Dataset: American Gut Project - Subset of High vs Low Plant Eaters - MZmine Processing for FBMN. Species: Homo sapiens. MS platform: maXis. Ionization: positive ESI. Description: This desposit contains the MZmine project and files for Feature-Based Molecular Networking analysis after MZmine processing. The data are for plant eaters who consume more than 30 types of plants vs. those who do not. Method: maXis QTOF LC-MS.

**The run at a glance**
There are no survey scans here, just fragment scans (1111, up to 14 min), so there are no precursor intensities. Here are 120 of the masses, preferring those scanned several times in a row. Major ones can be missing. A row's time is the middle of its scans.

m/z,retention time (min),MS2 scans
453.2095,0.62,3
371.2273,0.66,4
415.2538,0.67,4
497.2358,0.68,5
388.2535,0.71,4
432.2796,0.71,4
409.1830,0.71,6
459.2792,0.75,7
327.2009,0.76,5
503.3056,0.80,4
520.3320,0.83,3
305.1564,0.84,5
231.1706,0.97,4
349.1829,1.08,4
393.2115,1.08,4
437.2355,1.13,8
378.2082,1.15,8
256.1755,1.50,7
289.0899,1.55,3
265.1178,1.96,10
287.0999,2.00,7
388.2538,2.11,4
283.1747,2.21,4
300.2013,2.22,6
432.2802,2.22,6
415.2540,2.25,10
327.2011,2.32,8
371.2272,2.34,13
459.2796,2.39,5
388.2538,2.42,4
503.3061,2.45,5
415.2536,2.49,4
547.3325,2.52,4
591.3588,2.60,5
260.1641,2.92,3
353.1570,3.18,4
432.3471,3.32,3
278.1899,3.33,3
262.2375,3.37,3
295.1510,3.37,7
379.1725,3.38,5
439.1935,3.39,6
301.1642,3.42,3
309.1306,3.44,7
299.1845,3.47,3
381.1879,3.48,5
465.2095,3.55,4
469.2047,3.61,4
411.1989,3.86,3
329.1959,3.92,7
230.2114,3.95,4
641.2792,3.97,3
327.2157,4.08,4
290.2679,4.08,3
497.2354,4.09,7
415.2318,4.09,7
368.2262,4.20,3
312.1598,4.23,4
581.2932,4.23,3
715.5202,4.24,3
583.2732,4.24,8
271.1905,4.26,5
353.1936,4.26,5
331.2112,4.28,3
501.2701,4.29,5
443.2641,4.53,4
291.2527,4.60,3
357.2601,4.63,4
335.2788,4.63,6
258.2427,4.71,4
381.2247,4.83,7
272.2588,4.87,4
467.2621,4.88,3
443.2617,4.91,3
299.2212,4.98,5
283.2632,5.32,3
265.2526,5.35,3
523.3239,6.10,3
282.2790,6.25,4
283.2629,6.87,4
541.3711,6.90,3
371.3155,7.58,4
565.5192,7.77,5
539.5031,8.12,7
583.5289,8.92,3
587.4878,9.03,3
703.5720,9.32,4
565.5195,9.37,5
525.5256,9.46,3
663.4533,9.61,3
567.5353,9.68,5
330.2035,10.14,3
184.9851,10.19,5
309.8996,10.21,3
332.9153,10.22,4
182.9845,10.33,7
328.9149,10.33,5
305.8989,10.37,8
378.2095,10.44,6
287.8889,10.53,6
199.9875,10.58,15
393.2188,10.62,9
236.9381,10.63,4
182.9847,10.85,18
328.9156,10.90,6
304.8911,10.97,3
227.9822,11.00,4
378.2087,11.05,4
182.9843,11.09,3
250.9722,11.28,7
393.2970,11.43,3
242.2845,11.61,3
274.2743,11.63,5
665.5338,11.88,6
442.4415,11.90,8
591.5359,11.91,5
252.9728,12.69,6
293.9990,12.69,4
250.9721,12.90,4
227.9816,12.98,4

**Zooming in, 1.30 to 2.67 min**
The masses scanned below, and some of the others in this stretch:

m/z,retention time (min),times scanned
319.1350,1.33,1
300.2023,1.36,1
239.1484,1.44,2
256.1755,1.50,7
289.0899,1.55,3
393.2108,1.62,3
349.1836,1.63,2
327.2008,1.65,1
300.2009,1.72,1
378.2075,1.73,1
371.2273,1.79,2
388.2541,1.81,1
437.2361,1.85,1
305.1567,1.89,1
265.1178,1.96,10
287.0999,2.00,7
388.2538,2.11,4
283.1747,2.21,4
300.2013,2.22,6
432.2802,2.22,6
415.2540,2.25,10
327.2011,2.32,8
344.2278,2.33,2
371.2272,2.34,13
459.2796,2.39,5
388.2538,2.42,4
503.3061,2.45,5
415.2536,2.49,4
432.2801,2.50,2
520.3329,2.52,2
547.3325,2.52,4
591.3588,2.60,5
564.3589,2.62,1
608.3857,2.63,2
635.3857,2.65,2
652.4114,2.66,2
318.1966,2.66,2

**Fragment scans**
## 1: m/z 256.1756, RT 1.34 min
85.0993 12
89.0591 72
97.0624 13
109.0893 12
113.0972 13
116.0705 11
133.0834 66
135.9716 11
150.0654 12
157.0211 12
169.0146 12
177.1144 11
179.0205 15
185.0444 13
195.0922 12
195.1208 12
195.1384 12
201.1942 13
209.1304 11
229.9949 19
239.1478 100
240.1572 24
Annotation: Best ion formula, uncertain: C10H26NO6+.

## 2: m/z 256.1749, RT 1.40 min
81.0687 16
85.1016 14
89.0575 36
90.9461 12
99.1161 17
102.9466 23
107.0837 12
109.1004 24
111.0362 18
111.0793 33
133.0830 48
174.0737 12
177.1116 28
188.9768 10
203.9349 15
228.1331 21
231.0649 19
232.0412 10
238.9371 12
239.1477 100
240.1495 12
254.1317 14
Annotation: Ion formula C10H26NO6+; adduct and structure open. This scan alone may not settle the call. Much of the strong signal is not assigned to this ion.

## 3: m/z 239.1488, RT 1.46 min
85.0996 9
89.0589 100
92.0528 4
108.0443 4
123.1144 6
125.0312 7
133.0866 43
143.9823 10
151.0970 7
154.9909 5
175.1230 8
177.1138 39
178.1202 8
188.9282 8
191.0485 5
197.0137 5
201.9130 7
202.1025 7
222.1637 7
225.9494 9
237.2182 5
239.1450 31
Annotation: Tentatively pentaethylene glycol, OCCOCCOCCOCCOCCO (C10H22O6, [M+H]+).
Possible structures for C10H22O6 [M+H]+ (probability):
pentaethylene glycol, OCCOCCOCCOCCOCCO (0.60)
something else (0.40)
Assigned peaks:
239.1450: C10H23O6+ (precursor)
89.0589: C4H9O2+ (loss of C6H14O4)

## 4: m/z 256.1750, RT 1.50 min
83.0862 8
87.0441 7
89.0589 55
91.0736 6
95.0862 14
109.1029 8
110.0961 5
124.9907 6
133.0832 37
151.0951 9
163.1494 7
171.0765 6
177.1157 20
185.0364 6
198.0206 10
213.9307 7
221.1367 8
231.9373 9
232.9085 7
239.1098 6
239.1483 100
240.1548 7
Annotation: Comes out with scan 3, and together they fit one molecule, C10H22O6, as [M+H]+ there and [M+NH4]+ here. Tentatively pentaethylene glycol, OCCOCCOCCOCCOCCO (C10H22O6, [M+NH4]+). This ion alone may not settle the call.
Assigned peaks:
239.1483: C10H23O6+ (loss of NH3)
221.1367: C10H21O5+ (loss of H2O + NH3)
151.0951: C6H15O4+ (loss of C4H11NO2)
89.0589: C4H9O2+
87.0441: C4H7O2+

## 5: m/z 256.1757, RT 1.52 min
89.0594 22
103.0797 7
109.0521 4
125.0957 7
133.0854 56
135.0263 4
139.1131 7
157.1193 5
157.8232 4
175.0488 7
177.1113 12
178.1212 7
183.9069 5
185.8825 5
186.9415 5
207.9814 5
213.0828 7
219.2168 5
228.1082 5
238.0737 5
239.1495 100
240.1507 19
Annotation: Appears at about the same time as scan 3, and together they fit one molecule, C10H22O6, as [M+H]+ there and [M+NH4]+ here. That would make the ion C10H26NO6+.

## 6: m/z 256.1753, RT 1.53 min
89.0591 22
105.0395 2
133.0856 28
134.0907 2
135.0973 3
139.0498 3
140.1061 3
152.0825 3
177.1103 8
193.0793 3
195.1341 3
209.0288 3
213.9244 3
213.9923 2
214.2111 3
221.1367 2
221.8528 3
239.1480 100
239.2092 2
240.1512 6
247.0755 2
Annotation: Comes out with scan 3, and the two masses fit one molecule, C10H22O6, as [M+H]+ there and [M+NH4]+ here. [M+NH4]+ of C10H22O6, probably pentaethylene glycol, OCCOCCOCCOCCOCCO. Likely class: Organooxygen compounds.
Possible structures for C10H22O6 [M+NH4]+ (probability):
pentaethylene glycol, OCCOCCOCCOCCOCCO (0.70)
something else (0.30)
Assigned peaks:
239.1480: C10H23O6+ (loss of NH3)
177.1103: C8H17O4+
133.0856: C6H13O3+
89.0591: C4H9O2+

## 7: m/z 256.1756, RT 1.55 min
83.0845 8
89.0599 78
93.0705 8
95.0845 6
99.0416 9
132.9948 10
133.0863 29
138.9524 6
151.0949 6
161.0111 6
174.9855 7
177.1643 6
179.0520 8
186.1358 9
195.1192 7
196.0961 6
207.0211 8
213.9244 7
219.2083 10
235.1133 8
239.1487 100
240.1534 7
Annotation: Appears at about the same time as scan 3, and the two masses fit one molecule, C10H22O6, as [M+H]+ there and [M+NH4]+ here. So this ion is probably C10H26NO6+.

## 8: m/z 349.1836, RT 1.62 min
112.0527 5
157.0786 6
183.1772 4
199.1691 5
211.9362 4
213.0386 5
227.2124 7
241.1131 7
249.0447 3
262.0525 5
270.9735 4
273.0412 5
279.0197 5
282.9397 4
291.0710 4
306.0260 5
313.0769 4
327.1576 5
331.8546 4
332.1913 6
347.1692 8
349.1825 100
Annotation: Best ion formula, uncertain: C14H30NaO8+. This ion alone may not settle the call.

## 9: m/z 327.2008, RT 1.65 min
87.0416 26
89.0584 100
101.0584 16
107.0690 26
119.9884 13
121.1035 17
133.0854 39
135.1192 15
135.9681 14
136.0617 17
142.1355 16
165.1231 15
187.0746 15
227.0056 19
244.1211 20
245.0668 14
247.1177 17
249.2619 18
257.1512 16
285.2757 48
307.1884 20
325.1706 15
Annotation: Tentatively heptaethylene glycol, OCCOCCOCCOCCOCCOCCOCCO (C14H30O8, [M+H]+). Much of the strong signal is not assigned to this ion.

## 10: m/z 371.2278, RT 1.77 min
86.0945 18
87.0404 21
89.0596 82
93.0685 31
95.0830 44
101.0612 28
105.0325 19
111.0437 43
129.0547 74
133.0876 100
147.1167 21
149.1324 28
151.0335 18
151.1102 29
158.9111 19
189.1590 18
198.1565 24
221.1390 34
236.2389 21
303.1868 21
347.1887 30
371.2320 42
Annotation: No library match. Formula: undetermined. Low-mass fragments fit 111.0437 C6H7O2+, 89.0596 C4H9O2+. Commonly read as 89.0596 (polyethylene glycol unit), though other structures fit.

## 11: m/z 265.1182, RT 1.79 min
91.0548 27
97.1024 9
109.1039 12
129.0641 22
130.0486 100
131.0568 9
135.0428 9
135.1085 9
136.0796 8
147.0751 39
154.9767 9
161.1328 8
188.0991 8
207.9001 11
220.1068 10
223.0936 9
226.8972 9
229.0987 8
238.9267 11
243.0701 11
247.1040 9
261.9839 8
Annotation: Tentatively Phenylacetylglutamine, NC(=O)CCC(NC(=O)Cc1ccccc1)C(=O)O (C13H16N2O4, [M+H]+). Likely class: Carboxylic acids and derivatives.
Possible structures for C13H16N2O4 [M+H]+ (probability):
Phenylacetylglutamine, NC(=O)CCC(NC(=O)Cc1ccccc1)C(=O)O (0.58)
something else (0.42)
Assigned peaks:
147.0751: C5H11N2O3+ (loss of C8H6O)
135.0428: C8H7O2+ (loss of C5H10N2O2)
130.0486: C5H8NO3+ (loss of C8H9NO)
129.0641: C5H9N2O2+ (loss of C8H8O2)

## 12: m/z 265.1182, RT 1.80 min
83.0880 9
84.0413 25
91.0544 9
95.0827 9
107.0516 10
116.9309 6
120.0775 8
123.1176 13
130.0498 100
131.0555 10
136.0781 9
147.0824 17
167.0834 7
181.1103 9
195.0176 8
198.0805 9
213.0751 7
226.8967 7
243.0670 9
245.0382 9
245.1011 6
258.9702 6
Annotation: Tentatively Phenylacetylglutamine, NC(=O)CCC(NC(=O)Cc1ccccc1)C(=O)O (C13H16N2O4, [M+H]+). Likely class: Carboxylic acids and derivatives.
Possible structures for C13H16N2O4 [M+H]+ (probability):
Phenylacetylglutamine, NC(=O)CCC(NC(=O)Cc1ccccc1)C(=O)O (0.58)
something else (0.42)
Assigned peaks:
130.0498: C5H8NO3+ (loss of C8H9NO)
91.0544: C7H7+ (loss of C6H10N2O4)

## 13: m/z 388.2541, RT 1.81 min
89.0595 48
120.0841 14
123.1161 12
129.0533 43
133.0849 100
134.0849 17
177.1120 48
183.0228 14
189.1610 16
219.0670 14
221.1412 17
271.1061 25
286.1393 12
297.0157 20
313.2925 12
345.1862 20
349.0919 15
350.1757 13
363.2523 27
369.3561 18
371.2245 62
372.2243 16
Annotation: [M+NH4]+ of C16H34O9, probably Octaethylene glycol, OCCOCCOCCOCCOCCOCCOCCOCCO.

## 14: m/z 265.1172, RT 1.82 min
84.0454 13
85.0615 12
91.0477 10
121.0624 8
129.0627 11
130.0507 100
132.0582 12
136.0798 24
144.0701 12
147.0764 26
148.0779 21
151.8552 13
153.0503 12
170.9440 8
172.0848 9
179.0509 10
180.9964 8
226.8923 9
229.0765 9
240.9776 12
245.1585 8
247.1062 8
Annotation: Ion formula C13H17N2O4+; adduct and structure open. This scan alone may not settle the call.

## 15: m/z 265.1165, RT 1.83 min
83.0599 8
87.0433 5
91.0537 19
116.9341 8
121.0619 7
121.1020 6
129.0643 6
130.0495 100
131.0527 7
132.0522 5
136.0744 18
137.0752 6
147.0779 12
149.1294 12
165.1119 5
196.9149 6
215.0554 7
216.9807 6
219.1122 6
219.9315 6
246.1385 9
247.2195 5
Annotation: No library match. Formula: undetermined. Precursor loses C5H7NO3 to 136.0744. Low-mass fragments fit 130.0495 C5H8NO3+, 91.0537 C7H7+, 87.0433 C4H7O2+, 83.0599 C4H7N2+. Commonly read as 91.0537 (benzyl or tropylium), though other structures fit.

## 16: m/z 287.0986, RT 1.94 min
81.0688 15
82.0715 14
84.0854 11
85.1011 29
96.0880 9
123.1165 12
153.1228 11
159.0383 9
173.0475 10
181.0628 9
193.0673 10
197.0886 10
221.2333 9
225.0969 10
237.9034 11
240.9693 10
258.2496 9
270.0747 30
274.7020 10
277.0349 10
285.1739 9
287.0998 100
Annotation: Comes out with scan 11, and the two masses fit one molecule, C13H16N2O4, as [M+H]+ there and [M+Na]+ here. Without that clue: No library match. Formula: undetermined. Low-mass fragments fit 123.1165 C9H15+, 85.1011 C6H13+, 81.0688 C6H9+.

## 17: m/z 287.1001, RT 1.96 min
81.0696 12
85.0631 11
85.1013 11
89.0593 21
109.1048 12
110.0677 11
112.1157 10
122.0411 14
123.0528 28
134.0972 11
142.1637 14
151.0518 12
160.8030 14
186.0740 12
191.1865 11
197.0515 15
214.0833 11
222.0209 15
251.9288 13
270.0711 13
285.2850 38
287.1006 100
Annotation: Appears at about the same time as scan 11, and together they fit one molecule, C13H16N2O4, as [M+H]+ there and [M+Na]+ here. Without that clue: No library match. Formula: undetermined. Precursor loses NH3 to 270.0711. Low-mass fragments fit 89.0593 C4H9O2+, 81.0696 C6H9+. Commonly read as 89.0593 (polyethylene glycol unit), though other structures fit.

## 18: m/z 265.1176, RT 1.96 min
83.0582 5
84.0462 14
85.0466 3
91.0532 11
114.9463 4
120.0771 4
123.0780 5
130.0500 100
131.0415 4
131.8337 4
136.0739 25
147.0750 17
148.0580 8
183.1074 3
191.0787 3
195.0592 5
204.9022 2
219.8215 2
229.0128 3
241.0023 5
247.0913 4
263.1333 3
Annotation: Ion formula C13H17N2O4+; adduct and structure open. This scan alone may not settle the call.

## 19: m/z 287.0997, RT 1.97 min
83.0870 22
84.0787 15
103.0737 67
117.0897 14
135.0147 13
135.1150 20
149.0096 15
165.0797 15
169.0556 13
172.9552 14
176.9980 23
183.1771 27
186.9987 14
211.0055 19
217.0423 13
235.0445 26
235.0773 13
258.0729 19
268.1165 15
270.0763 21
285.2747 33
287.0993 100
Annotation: Comes out with scan 11, and together they fit one molecule, C13H16N2O4, as [M+H]+ there and [M+Na]+ here. That would make the ion C13H16N2NaO4+.

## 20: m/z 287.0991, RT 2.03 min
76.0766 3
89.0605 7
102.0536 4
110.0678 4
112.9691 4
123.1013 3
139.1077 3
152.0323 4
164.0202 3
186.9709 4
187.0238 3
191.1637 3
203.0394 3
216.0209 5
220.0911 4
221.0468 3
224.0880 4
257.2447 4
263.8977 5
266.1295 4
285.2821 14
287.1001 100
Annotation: This mass peaks at the same time as that of scan 11, and the two masses fit one molecule, C13H16N2O4, as [M+H]+ there and [M+Na]+ here. Without that clue: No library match. Formula: undetermined.

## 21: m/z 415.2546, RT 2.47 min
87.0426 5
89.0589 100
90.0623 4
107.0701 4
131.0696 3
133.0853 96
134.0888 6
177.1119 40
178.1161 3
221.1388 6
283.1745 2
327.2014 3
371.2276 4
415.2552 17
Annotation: Nonaethylene glycol, C18H38O10, [M+H]+, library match (level 2). SMILES OCCOCCOCCOCCOCCOCCOCCOCCOCCO. Belongs to Organooxygen compounds.
Assigned peaks:
415.2552: C18H39O10+ (precursor)
177.1119: C8H17O4+
133.0853: C6H13O3+
131.0696: C6H11O3+
107.0701: C4H11O3+
89.0589: C4H9O2+
87.0426: C4H7O2+

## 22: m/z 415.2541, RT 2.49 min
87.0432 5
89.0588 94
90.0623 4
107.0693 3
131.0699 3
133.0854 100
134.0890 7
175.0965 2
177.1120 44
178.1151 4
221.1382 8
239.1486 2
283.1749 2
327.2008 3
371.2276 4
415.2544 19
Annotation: Level 2: Nonaethylene glycol | C18H38O10 | [M+H]+ | OCCOCCOCCOCCOCCOCCOCCOCCOCCO. Class: Organic oxygen compounds / Organooxygen compounds.
Assigned peaks:
415.2544: C18H39O10+ (precursor)
177.1120: C8H17O4+
133.0854: C6H13O3+
131.0699: C6H11O3+
107.0693: C4H11O3+
89.0588: C4H9O2+
87.0432: C4H7O2+

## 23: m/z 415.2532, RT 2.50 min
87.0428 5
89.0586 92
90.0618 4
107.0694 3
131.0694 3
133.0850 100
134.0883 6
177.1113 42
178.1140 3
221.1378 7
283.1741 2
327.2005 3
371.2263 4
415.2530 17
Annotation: Putatively Nonaethylene glycol (C18H38O10, [M+H]+): OCCOCCOCCOCCOCCOCCOCCOCCOCCO. Belongs to Organic oxygen compounds > Organooxygen compounds.
Assigned peaks:
415.2530: C18H39O10+ (precursor)
371.2263: C16H35O9+ (loss of C2H4O)
283.1741: C12H27O7+ (loss of C6H12O3)
221.1378: C10H21O5+ (loss of C8H18O5)
177.1113: C8H17O4+
133.0850: C6H13O3+
131.0694: C6H11O3+
107.0694: C4H11O3+
89.0586: C4H9O2+
87.0428: C4H7O2+

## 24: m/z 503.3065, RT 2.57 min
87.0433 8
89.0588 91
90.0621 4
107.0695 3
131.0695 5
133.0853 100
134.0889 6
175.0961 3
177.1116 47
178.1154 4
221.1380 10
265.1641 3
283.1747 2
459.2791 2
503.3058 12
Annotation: C22H46O12, seen as [M+H]+. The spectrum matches undecaethylene glycol, C(COCCOCCOCCOCCOCCOCCOCCOCCOCCO)OCCO (MSI level 2). (Organic oxygen compounds / Organooxygen compounds).
Assigned peaks:
503.3058: C22H47O12+ (precursor)
177.1116: C8H17O4+
175.0961: C8H15O4+
133.0853: C6H13O3+
131.0695: C6H11O3+
107.0695: C4H11O3+
89.0588: C4H9O2+
87.0433: C4H7O2+

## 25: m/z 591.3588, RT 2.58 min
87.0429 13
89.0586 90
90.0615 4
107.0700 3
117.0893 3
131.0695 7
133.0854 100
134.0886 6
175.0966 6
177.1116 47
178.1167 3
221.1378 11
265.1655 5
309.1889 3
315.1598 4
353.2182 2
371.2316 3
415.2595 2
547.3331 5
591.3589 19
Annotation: [M+H]+, C26H54O14, OCCOCCOCCOCCOCCOCCOCCOCCOCCOCCOCCOCCOCCO, HO-PEG13-OH [level 2].
Assigned peaks:
591.3589: C26H55O14+ (precursor)
221.1378: C10H21O5+
177.1116: C8H17O4+
133.0854: C6H13O3+
131.0695: C6H11O3+
117.0893: C6H13O2+
89.0586: C4H9O2+
87.0429: C4H7O2+

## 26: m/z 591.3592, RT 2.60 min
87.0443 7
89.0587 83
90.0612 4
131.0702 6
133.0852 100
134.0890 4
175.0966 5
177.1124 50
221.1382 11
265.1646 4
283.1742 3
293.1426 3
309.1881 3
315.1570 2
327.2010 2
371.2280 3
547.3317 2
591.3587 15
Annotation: Putatively HO-PEG13-OH (C26H54O14, [M+H]+): OCCOCCOCCOCCOCCOCCOCCOCCOCCOCCOCCOCCOCCO Isomers are not excluded.
Assigned peaks:
591.3587: C26H55O14+ (precursor)
315.1570: C19H23O4+
133.0852: C6H13O3+
131.0702: C6H11O3+
89.0587: C4H9O2+
87.0443: C4H7O2+

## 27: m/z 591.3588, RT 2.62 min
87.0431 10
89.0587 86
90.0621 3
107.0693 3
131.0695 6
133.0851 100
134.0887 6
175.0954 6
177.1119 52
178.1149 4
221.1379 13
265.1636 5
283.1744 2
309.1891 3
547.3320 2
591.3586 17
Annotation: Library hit: HO-PEG13-OH; C26H54O14; [M+H]+; OCCOCCOCCOCCOCCOCCOCCOCCOCCOCCOCCOCCOCCO.
Assigned peaks:
591.3586: C26H55O14+ (precursor)
265.1636: C12H25O6+
177.1119: C8H17O4+
175.0954: C8H15O4+
133.0851: C6H13O3+
131.0695: C6H11O3+
89.0587: C4H9O2+
87.0431: C4H7O2+

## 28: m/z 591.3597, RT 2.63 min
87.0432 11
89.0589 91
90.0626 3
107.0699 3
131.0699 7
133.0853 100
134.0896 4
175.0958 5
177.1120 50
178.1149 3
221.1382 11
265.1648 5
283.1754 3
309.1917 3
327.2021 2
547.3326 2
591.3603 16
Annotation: Putatively HO-PEG13-OH (C26H54O14, [M+H]+): C(COCCOCCOCCOCCOCCOCCOCCOCCOCCOCCOCCO)OCCO.
Assigned peaks:
591.3603: C26H55O14+ (precursor)
177.1120: C8H17O4+
175.0958: C8H15O4+
133.0853: C6H13O3+
131.0699: C6H11O3+
89.0589: C4H9O2+
87.0432: C4H7O2+

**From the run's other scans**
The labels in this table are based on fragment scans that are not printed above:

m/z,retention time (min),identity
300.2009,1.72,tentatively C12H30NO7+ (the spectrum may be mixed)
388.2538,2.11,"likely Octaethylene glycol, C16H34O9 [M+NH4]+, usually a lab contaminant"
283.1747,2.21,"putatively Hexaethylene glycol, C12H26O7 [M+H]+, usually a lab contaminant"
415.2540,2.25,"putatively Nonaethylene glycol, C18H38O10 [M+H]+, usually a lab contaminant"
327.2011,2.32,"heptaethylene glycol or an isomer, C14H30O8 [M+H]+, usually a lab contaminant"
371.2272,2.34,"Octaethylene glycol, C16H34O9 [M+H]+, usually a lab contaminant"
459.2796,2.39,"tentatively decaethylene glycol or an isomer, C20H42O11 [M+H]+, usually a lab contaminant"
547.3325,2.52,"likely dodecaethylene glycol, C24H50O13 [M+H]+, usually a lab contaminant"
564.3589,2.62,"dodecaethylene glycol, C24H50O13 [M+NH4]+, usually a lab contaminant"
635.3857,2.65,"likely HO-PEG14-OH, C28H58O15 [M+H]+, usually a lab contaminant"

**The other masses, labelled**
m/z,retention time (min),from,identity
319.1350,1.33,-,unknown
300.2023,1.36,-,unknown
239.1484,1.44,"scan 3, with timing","probably [M+H]+ of the molecule that gives 256.1755 (likely pentaethylene glycol), usually a lab contaminant"
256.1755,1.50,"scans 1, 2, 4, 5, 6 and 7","likely pentaethylene glycol, C10H22O6 [M+NH4]+, usually a lab contaminant"
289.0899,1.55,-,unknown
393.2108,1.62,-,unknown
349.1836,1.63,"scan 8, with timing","probably [M+Na]+ of the molecule that gives 327.2008 (tentatively heptaethylene glycol), usually a lab contaminant"
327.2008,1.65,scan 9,"tentatively heptaethylene glycol, C14H30O8 [M+H]+ (the spectrum may be mixed), usually a lab contaminant"
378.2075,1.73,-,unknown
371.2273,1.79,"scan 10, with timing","probably [M+H]+ of the molecule that gives 388.2541 (likely Octaethylene glycol), usually a lab contaminant"
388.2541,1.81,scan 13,"likely Octaethylene glycol, C16H34O9 [M+NH4]+, usually a lab contaminant"
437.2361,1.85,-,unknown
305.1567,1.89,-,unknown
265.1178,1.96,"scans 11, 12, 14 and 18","tentatively Phenylacetylglutamine, C13H16N2O4 [M+H]+"
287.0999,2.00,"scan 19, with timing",probably [M+Na]+ of the molecule that gives 265.1178 (tentatively Phenylacetylglutamine)
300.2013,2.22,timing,"probably [M+NH4]+ of the molecule that gives 283.1747 (putatively Hexaethylene glycol), usually a lab contaminant"
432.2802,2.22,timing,"probably [M+NH4]+ of the molecule that gives 415.2540 (putatively Nonaethylene glycol), usually a lab contaminant"
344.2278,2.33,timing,"probably [M+NH4]+ of the molecule that gives 327.2011 (heptaethylene glycol or an isomer), usually a lab contaminant"
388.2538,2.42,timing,"probably [M+NH4]+ of the molecule that gives 371.2272 (Octaethylene glycol), usually a lab contaminant"
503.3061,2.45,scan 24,"putatively undecaethylene glycol, C22H46O12 [M+H]+, usually a lab contaminant"
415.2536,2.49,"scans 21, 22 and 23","putatively Nonaethylene glycol, C18H38O10 [M+H]+, usually a lab contaminant"
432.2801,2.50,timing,"probably [M+NH4]+ of the molecule that gives 415.2536 (putatively Nonaethylene glycol), usually a lab contaminant"
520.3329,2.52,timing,"probably [M+NH4]+ of the molecule that gives 503.3061 (putatively undecaethylene glycol), usually a lab contaminant"
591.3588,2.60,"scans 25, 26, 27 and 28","putatively HO-PEG13-OH, C26H54O14 [M+H]+, usually a lab contaminant"
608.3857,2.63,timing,"probably [M+NH4]+ of the molecule that gives 591.3588 (putatively HO-PEG13-OH), usually a lab contaminant"
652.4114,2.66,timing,"probably [M+NH4]+ of the molecule that gives 635.3857 (likely HO-PEG14-OH), usually a lab contaminant"
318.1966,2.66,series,"likely an ethoxylated polymer, in a series 44.026 Da apart in neutral mass"

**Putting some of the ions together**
- At 1.50 min, 2 masses probably come from one molecule, likely pentaethylene glycol (C10H22O6), usually a lab contaminant: 256.1755 [M+NH4]+ and 239.1484 [M+H]+.
- At 1.65 min, 2 masses probably come from one molecule, tentatively heptaethylene glycol (C14H30O8), usually a lab contaminant: 327.2008 [M+H]+ and 349.1836 [M+Na]+.
- At 1.81 min, 2 masses probably come from one molecule, likely Octaethylene glycol (C16H34O9), usually a lab contaminant: 388.2541 [M+NH4]+ and 371.2273 [M+H]+.
- At 1.96 min, 2 masses probably come from one molecule, tentatively Phenylacetylglutamine (C13H16N2O4): 265.1178 [M+H]+ and 287.0999 [M+Na]+.
- At 2.21 min, 2 masses probably come from one molecule, putatively Hexaethylene glycol (C12H26O7), usually a lab contaminant: 283.1747 [M+H]+ and 300.2013 [M+NH4]+.
- At 2.25 min, 2 masses probably come from one molecule, putatively Nonaethylene glycol (C18H38O10), usually a lab contaminant: 415.2540 [M+H]+ and 432.2802 [M+NH4]+.
- At 2.32 min, 2 masses probably come from one molecule, heptaethylene glycol or an isomer (C14H30O8), usually a lab contaminant: 327.2011 [M+H]+ and 344.2278 [M+NH4]+.
- At 2.34 min, 2 masses probably come from one molecule, Octaethylene glycol (C16H34O9), usually a lab contaminant: 371.2272 [M+H]+ and 388.2538 [M+NH4]+.
- At 2.45 min, 2 masses probably come from one molecule, putatively undecaethylene glycol (C22H46O12), usually a lab contaminant: 503.3061 [M+H]+ and 520.3329 [M+NH4]+.
- At 2.49 min, 2 masses probably come from one molecule, putatively Nonaethylene glycol (C18H38O10), usually a lab contaminant: 415.2536 [M+H]+ and 432.2801 [M+NH4]+.
- At 2.60 min, 2 masses probably come from one molecule, putatively HO-PEG13-OH (C26H54O14), usually a lab contaminant: 591.3588 [M+H]+ and 608.3857 [M+NH4]+.
- At 2.65 min, 2 masses probably come from one molecule, likely HO-PEG14-OH (C28H58O15), usually a lab contaminant: 635.3857 [M+H]+ and 652.4114 [M+NH4]+.